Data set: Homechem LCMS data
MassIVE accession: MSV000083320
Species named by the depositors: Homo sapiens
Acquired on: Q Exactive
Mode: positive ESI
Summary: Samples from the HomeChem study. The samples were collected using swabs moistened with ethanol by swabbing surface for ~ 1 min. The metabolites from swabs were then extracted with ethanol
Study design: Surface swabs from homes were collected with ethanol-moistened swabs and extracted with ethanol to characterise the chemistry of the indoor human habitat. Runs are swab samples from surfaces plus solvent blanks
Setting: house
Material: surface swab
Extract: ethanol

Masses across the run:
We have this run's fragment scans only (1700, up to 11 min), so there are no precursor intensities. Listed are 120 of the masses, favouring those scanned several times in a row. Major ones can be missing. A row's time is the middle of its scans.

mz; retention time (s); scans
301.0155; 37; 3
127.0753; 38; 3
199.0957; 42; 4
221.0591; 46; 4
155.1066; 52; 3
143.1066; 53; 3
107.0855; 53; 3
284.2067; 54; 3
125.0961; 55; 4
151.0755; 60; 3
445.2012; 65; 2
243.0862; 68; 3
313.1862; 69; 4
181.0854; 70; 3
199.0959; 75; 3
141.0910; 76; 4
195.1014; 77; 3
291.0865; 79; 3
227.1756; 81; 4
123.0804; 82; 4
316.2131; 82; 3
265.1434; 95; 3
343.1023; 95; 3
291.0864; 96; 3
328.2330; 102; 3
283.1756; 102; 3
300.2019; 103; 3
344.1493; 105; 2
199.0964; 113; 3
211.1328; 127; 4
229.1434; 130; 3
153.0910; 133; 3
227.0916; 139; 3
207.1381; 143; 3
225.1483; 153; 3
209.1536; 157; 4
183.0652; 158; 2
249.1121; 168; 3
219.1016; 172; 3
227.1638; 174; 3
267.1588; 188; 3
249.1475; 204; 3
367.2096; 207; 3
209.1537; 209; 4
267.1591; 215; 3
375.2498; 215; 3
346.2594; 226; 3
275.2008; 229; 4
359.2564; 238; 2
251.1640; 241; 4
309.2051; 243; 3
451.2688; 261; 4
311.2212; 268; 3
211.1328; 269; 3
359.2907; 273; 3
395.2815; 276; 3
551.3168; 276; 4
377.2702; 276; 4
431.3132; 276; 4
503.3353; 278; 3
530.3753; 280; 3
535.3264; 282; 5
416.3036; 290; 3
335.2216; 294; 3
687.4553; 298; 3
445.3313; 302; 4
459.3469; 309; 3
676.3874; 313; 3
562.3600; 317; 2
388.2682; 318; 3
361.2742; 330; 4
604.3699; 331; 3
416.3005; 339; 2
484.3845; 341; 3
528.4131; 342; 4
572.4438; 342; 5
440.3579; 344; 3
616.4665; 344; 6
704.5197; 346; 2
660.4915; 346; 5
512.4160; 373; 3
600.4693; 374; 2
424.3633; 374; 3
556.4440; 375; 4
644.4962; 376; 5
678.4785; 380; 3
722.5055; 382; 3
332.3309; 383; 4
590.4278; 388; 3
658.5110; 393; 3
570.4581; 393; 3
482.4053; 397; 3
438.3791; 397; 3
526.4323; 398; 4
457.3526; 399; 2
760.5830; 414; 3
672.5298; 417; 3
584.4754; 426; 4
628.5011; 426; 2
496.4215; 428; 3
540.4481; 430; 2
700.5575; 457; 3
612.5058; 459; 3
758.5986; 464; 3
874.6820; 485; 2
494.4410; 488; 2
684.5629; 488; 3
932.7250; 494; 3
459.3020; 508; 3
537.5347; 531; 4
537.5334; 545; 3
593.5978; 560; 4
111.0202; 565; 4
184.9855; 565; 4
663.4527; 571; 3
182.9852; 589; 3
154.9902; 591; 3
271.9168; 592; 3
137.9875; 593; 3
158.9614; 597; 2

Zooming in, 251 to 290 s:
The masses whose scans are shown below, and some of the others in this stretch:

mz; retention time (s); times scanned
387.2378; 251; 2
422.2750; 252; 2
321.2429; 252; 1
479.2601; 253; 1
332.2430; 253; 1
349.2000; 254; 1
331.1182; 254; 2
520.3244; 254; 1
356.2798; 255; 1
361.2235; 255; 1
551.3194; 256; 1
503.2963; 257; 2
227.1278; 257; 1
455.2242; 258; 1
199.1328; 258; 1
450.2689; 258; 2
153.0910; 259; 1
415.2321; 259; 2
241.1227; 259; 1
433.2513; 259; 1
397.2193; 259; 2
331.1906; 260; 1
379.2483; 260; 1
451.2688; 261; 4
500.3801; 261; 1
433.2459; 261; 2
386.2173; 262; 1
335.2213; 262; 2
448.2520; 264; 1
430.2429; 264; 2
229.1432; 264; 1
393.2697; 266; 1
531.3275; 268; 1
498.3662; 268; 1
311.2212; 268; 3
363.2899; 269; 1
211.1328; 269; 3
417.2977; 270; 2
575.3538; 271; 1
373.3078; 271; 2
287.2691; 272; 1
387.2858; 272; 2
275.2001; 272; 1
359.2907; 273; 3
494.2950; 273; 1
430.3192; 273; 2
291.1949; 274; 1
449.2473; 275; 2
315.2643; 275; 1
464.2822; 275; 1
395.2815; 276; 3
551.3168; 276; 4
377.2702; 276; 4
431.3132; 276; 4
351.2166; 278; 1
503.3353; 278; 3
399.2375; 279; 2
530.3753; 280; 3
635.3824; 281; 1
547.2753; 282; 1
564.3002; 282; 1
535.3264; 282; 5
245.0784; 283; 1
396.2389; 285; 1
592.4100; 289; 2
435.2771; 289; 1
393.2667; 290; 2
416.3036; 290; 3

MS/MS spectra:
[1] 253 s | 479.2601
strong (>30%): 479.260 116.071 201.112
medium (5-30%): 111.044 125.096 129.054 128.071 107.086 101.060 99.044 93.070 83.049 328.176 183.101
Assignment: Ion C21H39N2O10+, likely [M+NH4]+ of C21H35NO10; structure open. This scan alone may not settle the call. (p = 0.77).
Peaks: 83.049 C5H7O+ | 93.070 C7H9+ | 99.044 C5H7O2+ | 101.060 C5H9O2+ | 107.086 C8H11+ | 111.044 C6H7O2+ | 116.071 C5H10NO2+ | 125.096 C8H13O+ | 128.071 C6H10NO2+ | 129.054 C6H9O3+ | 183.101 C10H15O3+ | 201.112 C10H17O4+ | 328.176 C16H26NO6+ | 479.260 C21H39N2O10+ precursor

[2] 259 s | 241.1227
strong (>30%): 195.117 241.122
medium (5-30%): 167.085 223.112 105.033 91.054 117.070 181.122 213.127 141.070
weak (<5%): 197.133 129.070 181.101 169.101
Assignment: The ion is C16H17O2+. (p = 1.00).
Peaks: 91.054 C7H7+ | 105.033 C7H5O+ | 117.070 C9H9+ | 129.070 C10H9+ | 141.070 C11H9+ | 167.085 C13H11+ | 169.101 C13H13+ | 181.101 C14H13+ | 195.117 C15H15+ | 197.133 C15H17+ | 213.127 C15H17O+ | 223.112 C16H15O+ | 241.122 C16H17O2+ precursor

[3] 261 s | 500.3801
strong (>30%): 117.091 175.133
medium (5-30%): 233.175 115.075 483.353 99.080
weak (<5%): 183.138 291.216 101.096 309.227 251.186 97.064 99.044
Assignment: The ion is C24H54NO9+. (p = 1.00).
Peaks: 99.080 C6H11O+ | 115.075 C6H11O2+ | 117.091 C6H13O2+ | 175.133 C9H19O3+ | 183.138 C11H19O2+ | 233.175 C12H25O4+ | 483.353 C24H51O9+

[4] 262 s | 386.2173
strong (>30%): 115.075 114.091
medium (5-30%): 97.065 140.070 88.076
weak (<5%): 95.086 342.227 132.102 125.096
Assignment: Formula only (level 4): ion C19H32NO7+; adduct uncertain.
Peaks: 95.086 C7H11+ | 97.065 C6H9O+ | 115.075 C6H11O2+

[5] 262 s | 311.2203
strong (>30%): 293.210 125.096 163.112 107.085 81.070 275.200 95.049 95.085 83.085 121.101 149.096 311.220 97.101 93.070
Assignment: The ion is C18H31O4+. (p = 1.00).
Peaks: 81.070 C6H9+ | 83.085 C6H11+ | 93.070 C7H9+ | 95.049 C6H7O+ | 95.085 C7H11+ | 97.101 C7H13+ | 107.085 C8H11+ | 121.101 C9H13+ | 125.096 C8H13O+ | 149.096 C10H13O+ | 163.112 C11H15O+ | 275.200 C18H27O2+ | 293.210 C18H29O3+ | 311.220 C18H31O4+ precursor

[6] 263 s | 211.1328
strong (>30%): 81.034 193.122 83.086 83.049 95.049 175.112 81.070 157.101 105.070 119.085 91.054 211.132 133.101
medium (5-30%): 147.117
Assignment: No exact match. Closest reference: Brassylic acid, O=C(O)CCCCCCCCCCCC(=O)O ([M+H-H2O]+ 227.1642), shifted by -16.0313 (-CH4). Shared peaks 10, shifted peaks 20. Ion formula C12H19O3+. Treat the relationship as a lead only.
Peaks: 81.034 C5H5O+ | 81.070 C6H9+ | 83.049 C5H7O+ | 83.086 C6H11+ | 91.054 C7H7+ | 95.049 C6H7O+ | 105.070 C8H9+ | 119.085 C9H11+ | 133.101 C10H13+ | 147.117 C11H15+ | 157.101 C12H13+ | 175.112 C12H15O+ | 193.122 C12H17O2+ | 211.132 C12H19O3+ precursor

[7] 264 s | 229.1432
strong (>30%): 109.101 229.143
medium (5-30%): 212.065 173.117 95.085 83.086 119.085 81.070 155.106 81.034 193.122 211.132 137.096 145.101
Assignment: Ion C12H21O4+, likely [M+H]+ of C12H20O4; structure open. (p = 0.82).
Peaks: 81.034 C5H5O+ | 81.070 C6H9+ | 83.086 C6H11+ | 95.085 C7H11+ | 109.101 C8H13+ | 119.085 C9H11+ | 137.096 C9H13O+ | 145.101 C11H13+ | 155.106 C9H15O2+ | 173.117 C9H17O3+ | 193.122 C12H17O2+ | 211.132 C12H19O3+ | 229.143 C12H21O4+ precursor

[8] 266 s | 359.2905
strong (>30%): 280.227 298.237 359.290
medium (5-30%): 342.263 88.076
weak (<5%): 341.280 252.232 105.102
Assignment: Ion C19H39N2O4+, likely [M+H]+ of C19H38N2O4; structure open. (p = 0.98).
Peaks: 88.076 C4H10NO+ | 280.227 C17H30NO2+ | 298.237 C17H32NO3+ | 341.280 C19H37N2O3+ | 342.263 C19H36NO4+ | 359.290 C19H39N2O4+ precursor

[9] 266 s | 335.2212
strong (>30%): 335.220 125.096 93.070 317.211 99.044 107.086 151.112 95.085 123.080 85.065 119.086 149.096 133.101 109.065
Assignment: The ion is C20H31O4+. (p = 1.00).
Peaks: 85.065 C5H9O+ | 93.070 C7H9+ | 95.085 C7H11+ | 99.044 C5H7O2+ | 107.086 C8H11+ | 109.065 C7H9O+ | 119.086 C9H11+ | 123.080 C8H11O+ | 125.096 C8H13O+ | 133.101 C10H13+ | 149.096 C10H13O+ | 151.112 C10H15O+ | 317.211 C20H29O3+ | 335.220 C20H31O4+ precursor

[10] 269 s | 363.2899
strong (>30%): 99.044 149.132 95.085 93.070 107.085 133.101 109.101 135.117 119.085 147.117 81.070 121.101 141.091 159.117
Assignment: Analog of Androstane-3,17-diol (CC12CCC3C(CCC4CC(O)CCC43C)C1CCC2O); mass difference +70.0419, +C4H6O. 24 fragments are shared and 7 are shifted. Ion C23H39O3+, neutral C23H38O3. The formula is firmer than the structure.
Peaks: 81.070 C6H9+ | 93.070 C7H9+ | 95.085 C7H11+ | 107.085 C8H11+ | 109.101 C8H13+ | 119.085 C9H11+ | 121.101 C9H13+ | 133.101 C10H13+ | 135.117 C10H15+ | 141.091 C8H13O2+ | 147.117 C11H15+ | 149.132 C11H17+ | 159.117 C12H15+

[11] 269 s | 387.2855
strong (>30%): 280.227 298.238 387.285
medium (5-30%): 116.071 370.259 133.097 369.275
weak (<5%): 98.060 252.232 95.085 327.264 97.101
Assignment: Ion formula probably C20H39N2O5+. (p = 0.59).
Peaks: 116.071 C5H10NO2+ | 133.097 C5H13N2O2+ | 280.227 C17H30NO2+ | 298.238 C17H32NO3+ | 369.275 C20H37N2O4+ | 370.259 C20H36NO5+ | 387.285 C20H39N2O5+ precursor

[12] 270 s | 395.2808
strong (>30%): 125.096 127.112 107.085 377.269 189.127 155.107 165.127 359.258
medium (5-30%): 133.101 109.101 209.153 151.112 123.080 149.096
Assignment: The ion is C23H39O5+. (p = 0.98).
Peaks: 107.085 C8H11+ | 109.101 C8H13+ | 123.080 C8H11O+ | 125.096 C8H13O+ | 127.112 C8H15O+ | 133.101 C10H13+ | 149.096 C10H13O+ | 151.112 C10H15O+ | 155.107 C9H15O2+ | 165.127 C11H17O+ | 189.127 C13H17O+ | 209.153 C13H21O2+ | 359.258 C23H35O3+ | 377.269 C23H37O4+

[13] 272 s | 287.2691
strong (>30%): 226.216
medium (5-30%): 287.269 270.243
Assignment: Ion C16H35N2O2+, likely [M+H]+ of C16H34N2O2; structure open. (p = 0.99).
Peaks: 226.216 C14H28NO+ | 270.243 C16H32NO2+ | 287.269 C16H35N2O2+ precursor
Structure candidates for C16H34N2O2 [M+H]+, most likely first: N-[2-(2-hydroxyethylamino)ethyl]dodecanamide, CCCCCCCCCCCC(=O)NCCNCCO (0.23) | not listed (0.77)

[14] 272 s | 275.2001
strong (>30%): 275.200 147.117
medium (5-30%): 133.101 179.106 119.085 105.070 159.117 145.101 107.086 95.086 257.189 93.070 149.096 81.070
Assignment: The ion is C18H27O2+. (p = 1.00).
Peaks: 81.070 C6H9+ | 93.070 C7H9+ | 95.086 C7H11+ | 105.070 C8H9+ | 107.086 C8H11+ | 119.085 C9H11+ | 133.101 C10H13+ | 145.101 C11H13+ | 147.117 C11H15+ | 149.096 C10H13O+ | 159.117 C12H15+ | 179.106 C11H15O2+ | 257.189 C18H25O+ | 275.200 C18H27O2+ precursor

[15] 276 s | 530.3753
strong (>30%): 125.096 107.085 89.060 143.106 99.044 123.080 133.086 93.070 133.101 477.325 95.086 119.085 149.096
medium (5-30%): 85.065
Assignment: Fragments with one fitting formula: 149.096 C10H13O+, 143.106 C8H15O2+, 133.101 C10H13+, 133.086 C6H13O3+, 125.096 C8H13O+, 123.080 C8H11O+, 119.085 C9H11+, 107.085 C8H11+, 99.044 C5H7O2+, 95.086 C7H11+, 93.070 C7H9+, 89.060 C4H9O2+, 85.065 C5H9O+. Possible markers: 133.086 (polyethylene glycol unit), 89.060 (polyethylene glycol unit).

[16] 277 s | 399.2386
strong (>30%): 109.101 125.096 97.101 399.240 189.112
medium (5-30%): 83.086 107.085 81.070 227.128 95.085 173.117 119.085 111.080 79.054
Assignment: Ion C21H35O7+, likely [M+H]+ of C21H34O7; structure open. (p = 0.73).
Peaks: 79.054 C6H7+ | 81.070 C6H9+ | 83.086 C6H11+ | 95.085 C7H11+ | 97.101 C7H13+ | 107.085 C8H11+ | 109.101 C8H13+ | 111.080 C7H11O+ | 119.085 C9H11+ | 125.096 C8H13O+ | 173.117 C9H17O3+ | 189.112 C9H17O4+ | 227.128 C12H19O4+ | 399.240 C21H35O7+ precursor

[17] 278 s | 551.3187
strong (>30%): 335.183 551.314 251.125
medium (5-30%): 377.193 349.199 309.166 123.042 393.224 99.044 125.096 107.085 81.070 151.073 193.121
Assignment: Candidate ion formulas, none certain: C28H48NaO9+, score 0.32. Fragments with one fitting formula: 125.096 C8H13O+, 107.085 C8H11+, 99.044 C5H7O2+, 81.070 C6H9+.

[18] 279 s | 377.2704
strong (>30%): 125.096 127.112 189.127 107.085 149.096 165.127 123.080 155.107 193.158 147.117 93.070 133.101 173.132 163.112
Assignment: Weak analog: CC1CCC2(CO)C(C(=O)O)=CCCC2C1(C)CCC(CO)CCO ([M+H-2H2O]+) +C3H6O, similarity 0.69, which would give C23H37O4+. Candidate ion formulas, none certain: C20H41O4S+, score 0.15. Fragments with one fitting formula: 173.132 C13H17+, 165.127 C11H17O+, 163.112 C11H15O+, 155.107 C9H15O2+, 149.096 C10H13O+, 147.117 C11H15+, 133.101 C10H13+, 127.112 C8H15O+, 125.096 C8H13O+, 123.080 C8H11O+, 107.085 C8H11+, 93.070 C7H9+.

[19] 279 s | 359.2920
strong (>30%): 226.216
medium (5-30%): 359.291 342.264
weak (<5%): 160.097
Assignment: Ion C19H39N2O4+, likely [M+H]+ of C19H38N2O4; structure open. (p = 0.71).
Peaks: 226.216 C14H28NO+ | 342.264 C19H36NO4+ | 359.291 C19H39N2O4+ precursor
Structure candidates for C19H38N2O4 [M+H]+, most likely first: CCCCCCCCCCCC(=O)NCCN(CCO)CCC(=O)O (0.15) | not listed (0.85)

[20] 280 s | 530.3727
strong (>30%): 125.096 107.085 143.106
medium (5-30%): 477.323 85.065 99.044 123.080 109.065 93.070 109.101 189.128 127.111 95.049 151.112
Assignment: Fragments with one fitting formula: 151.112 C10H15O+, 143.106 C8H15O2+, 127.111 C8H15O+, 125.096 C8H13O+, 123.080 C8H11O+, 109.101 C8H13+, 109.065 C7H9O+, 107.085 C8H11+, 99.044 C5H7O2+, 95.049 C6H7O+, 93.070 C7H9+, 85.065 C5H9O+.

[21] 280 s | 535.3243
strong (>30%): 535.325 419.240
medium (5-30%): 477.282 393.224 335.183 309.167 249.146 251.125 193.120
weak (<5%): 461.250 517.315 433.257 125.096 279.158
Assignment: Ion formula probably C30H47O8+. This scan alone may not settle the call.

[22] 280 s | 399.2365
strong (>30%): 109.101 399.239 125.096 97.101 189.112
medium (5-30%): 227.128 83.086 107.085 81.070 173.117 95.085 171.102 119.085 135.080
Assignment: Ion C21H35O7+, likely [M+H]+ of C21H34O7; structure open. (p = 0.74).
Peaks: 81.070 C6H9+ | 83.086 C6H11+ | 95.085 C7H11+ | 97.101 C7H13+ | 107.085 C8H11+ | 109.101 C8H13+ | 119.085 C9H11+ | 125.096 C8H13O+ | 135.080 C9H11O+ | 171.102 C9H15O3+ | 173.117 C9H17O3+ | 189.112 C9H17O4+ | 227.128 C12H19O4+ | 399.239 C21H35O7+ precursor

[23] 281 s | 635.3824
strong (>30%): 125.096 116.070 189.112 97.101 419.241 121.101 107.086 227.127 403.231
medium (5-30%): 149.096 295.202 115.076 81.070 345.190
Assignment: Fragments with one fitting formula: 149.096 C10H13O+, 125.096 C8H13O+, 121.101 C9H13+, 116.070 C5H10NO2+, 115.076 C6H11O2+, 107.086 C8H11+, 97.101 C7H13+, 81.070 C6H9+.

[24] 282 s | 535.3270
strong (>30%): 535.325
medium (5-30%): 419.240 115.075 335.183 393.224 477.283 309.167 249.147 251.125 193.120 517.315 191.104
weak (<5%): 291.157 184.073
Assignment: Ion formula probably C30H47O8+. This scan alone may not settle the call.

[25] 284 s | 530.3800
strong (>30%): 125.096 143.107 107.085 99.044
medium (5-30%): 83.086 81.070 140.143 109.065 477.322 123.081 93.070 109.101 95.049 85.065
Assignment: Candidate ion formulas, none certain: C27H52N3O7+, score 0.50. Fragments with one fitting formula: 143.107 C8H15O2+, 140.143 C9H18N+, 125.096 C8H13O+, 123.081 C8H11O+, 109.101 C8H13+, 109.065 C7H9O+, 107.085 C8H11+, 99.044 C5H7O2+, 95.049 C6H7O+, 93.070 C7H9+, 85.065 C5H9O+, 83.086 C6H11+, 81.070 C6H9+.

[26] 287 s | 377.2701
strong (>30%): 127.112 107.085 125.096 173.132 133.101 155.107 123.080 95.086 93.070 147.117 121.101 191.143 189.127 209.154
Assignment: Ion formula probably C23H37O4+. This scan alone may not settle the call. (p = 0.77).
Peaks: 93.070 C7H9+ | 95.086 C7H11+ | 107.085 C8H11+ | 121.101 C9H13+ | 123.080 C8H11O+ | 125.096 C8H13O+ | 127.112 C8H15O+ | 133.101 C10H13+ | 147.117 C11H15+ | 155.107 C9H15O2+ | 173.132 C13H17+ | 189.127 C13H17O+ | 191.143 C13H19O+ | 209.154 C13H21O2+

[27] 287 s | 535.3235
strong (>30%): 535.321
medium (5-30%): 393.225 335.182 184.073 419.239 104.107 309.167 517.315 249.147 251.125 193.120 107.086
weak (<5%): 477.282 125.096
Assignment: Fragments with one fitting formula: 125.096 C8H13O+, 107.086 C8H11+, 104.107 C5H14NO+. Possible markers: 104.107 (choline).

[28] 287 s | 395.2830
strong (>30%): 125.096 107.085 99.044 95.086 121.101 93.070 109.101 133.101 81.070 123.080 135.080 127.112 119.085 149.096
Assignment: Candidate ion formulas, none certain: C20H43O5S+, score 0.18. Fragments with one fitting formula: 149.096 C10H13O+, 135.080 C9H11O+, 133.101 C10H13+, 127.112 C8H15O+, 125.096 C8H13O+, 123.080 C8H11O+, 121.101 C9H13+, 119.085 C9H11+, 109.101 C8H13+, 107.085 C8H11+, 99.044 C5H7O2+, 95.086 C7H11+, 93.070 C7H9+, 81.070 C6H9+.

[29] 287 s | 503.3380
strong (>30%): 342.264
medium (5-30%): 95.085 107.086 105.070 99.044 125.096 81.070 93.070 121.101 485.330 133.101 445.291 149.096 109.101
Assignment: Ion formula probably C30H47O6+.

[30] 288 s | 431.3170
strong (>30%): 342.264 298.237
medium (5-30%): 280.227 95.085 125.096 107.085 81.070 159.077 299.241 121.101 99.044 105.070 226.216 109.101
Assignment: Fragments with one fitting formula: 125.096 C8H13O+, 121.101 C9H13+, 109.101 C8H13+, 107.085 C8H11+, 105.070 C8H9+, 99.044 C5H7O2+, 95.085 C7H11+, 81.070 C6H9+.

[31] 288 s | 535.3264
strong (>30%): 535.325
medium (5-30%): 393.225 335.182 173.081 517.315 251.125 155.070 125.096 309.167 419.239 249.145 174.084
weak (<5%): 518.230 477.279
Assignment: Ion formula probably C30H47O8+. This scan alone may not settle the call. (p = 0.88).
Peaks: 125.096 C8H13O+ | 155.070 C8H11O3+ | 173.081 C8H13O4+ | 517.315 C30H45O7+ | 535.325 C30H47O8+ precursor
Structure candidates for C30H46O8 [M+H]+, most likely first: Cucurbitacin H, CC1(C)C(=O)C(O)CC2C1=CCC1C2(C)C(=O)CC2(C)C(C(C)(O)C(=O)CC(O)C(C)(C)O)C(O)CC12C (0.11) | CC(C)(O)C(O)CC(=O)C(C)(O)C1C(O)CC2(C)C3CC=C4C(CC(=O)C(O)C4(C)C)C3(C)C(=O)CC12C (0.09) | C=C1CC(O)C(CCC2CCC3(OC2)OC2(O)CCC3(C)OC2(C)C)C(C)(C)C1CC=C1C(=O)COC1O (0.03) | not listed (0.77)

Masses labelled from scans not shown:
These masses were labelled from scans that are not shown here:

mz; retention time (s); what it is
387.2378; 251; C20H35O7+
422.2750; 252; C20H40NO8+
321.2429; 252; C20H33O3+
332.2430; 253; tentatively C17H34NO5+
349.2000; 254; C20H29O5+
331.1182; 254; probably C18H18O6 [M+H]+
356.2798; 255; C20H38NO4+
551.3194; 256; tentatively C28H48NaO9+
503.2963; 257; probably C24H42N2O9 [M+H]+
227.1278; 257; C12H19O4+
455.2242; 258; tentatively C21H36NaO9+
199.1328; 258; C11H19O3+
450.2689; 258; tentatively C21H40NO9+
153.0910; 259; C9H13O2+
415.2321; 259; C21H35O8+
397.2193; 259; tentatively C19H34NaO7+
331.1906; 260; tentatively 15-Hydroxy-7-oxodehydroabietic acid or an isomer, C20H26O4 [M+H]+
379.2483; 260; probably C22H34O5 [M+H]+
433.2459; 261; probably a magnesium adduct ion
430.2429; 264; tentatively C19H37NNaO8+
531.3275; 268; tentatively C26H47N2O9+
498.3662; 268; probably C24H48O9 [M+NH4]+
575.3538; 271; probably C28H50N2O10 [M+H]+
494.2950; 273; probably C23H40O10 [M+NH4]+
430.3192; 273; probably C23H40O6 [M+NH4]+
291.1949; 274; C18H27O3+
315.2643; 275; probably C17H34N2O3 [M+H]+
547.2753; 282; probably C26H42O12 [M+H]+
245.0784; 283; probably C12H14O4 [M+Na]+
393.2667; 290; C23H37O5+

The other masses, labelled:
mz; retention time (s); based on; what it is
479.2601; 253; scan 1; probably C21H35NO10 [M+NH4]+
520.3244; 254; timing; probably [M+NH4]+ of the molecule that gives 503.2963 (C24H42N2O9)
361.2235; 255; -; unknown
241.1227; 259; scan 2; C16H17O2+
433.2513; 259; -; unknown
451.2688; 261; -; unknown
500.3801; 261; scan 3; C24H54NO9+
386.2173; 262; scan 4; C19H32NO7+
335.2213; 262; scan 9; C20H31O4+
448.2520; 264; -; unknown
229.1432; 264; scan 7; probably C12H20O4 [M+H]+
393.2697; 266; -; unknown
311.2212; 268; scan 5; C18H31O4+
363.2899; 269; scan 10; C23H39O3+
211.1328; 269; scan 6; C12H19O3+
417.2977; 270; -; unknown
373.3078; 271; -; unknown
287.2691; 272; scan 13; probably C16H34N2O2 [M+H]+
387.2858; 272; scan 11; tentatively C20H39N2O5+
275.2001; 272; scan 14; C18H27O2+
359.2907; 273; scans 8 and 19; probably C19H38N2O4 [M+H]+
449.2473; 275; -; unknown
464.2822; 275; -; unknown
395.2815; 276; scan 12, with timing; probably [M+H-H2O]+ of the molecule that gives 430.3192 (C23H40O6)
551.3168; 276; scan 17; unknown
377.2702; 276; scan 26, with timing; probably [M+H-2H2O]+ of the molecule that gives 430.3192 (C23H40O6)
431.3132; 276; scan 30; unknown
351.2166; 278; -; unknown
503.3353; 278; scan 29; tentatively C30H47O6+
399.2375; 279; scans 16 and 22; probably C21H34O7 [M+H]+
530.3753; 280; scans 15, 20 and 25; unknown
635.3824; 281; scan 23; unknown
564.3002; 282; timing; probably [M+NH4]+ of the molecule that gives 547.2753 (C26H42O12)
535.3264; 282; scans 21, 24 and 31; tentatively C30H47O8+
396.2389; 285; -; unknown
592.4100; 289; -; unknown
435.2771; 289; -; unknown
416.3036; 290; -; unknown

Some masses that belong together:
- At 257 s, 2 masses probably come from one molecule, C24H42N2O9: 503.2963 [M+H]+ and 520.3244 [M+NH4]+.
- At 273 s, 3 masses probably come from one molecule, C23H40O6: 430.3192 [M+NH4]+, 395.2815 [M+H-H2O]+ and 377.2702 [M+H-2H2O]+.
- At 282 s, 2 masses probably come from one molecule, C26H42O12: 547.2753 [M+H]+ and 564.3002 [M+NH4]+.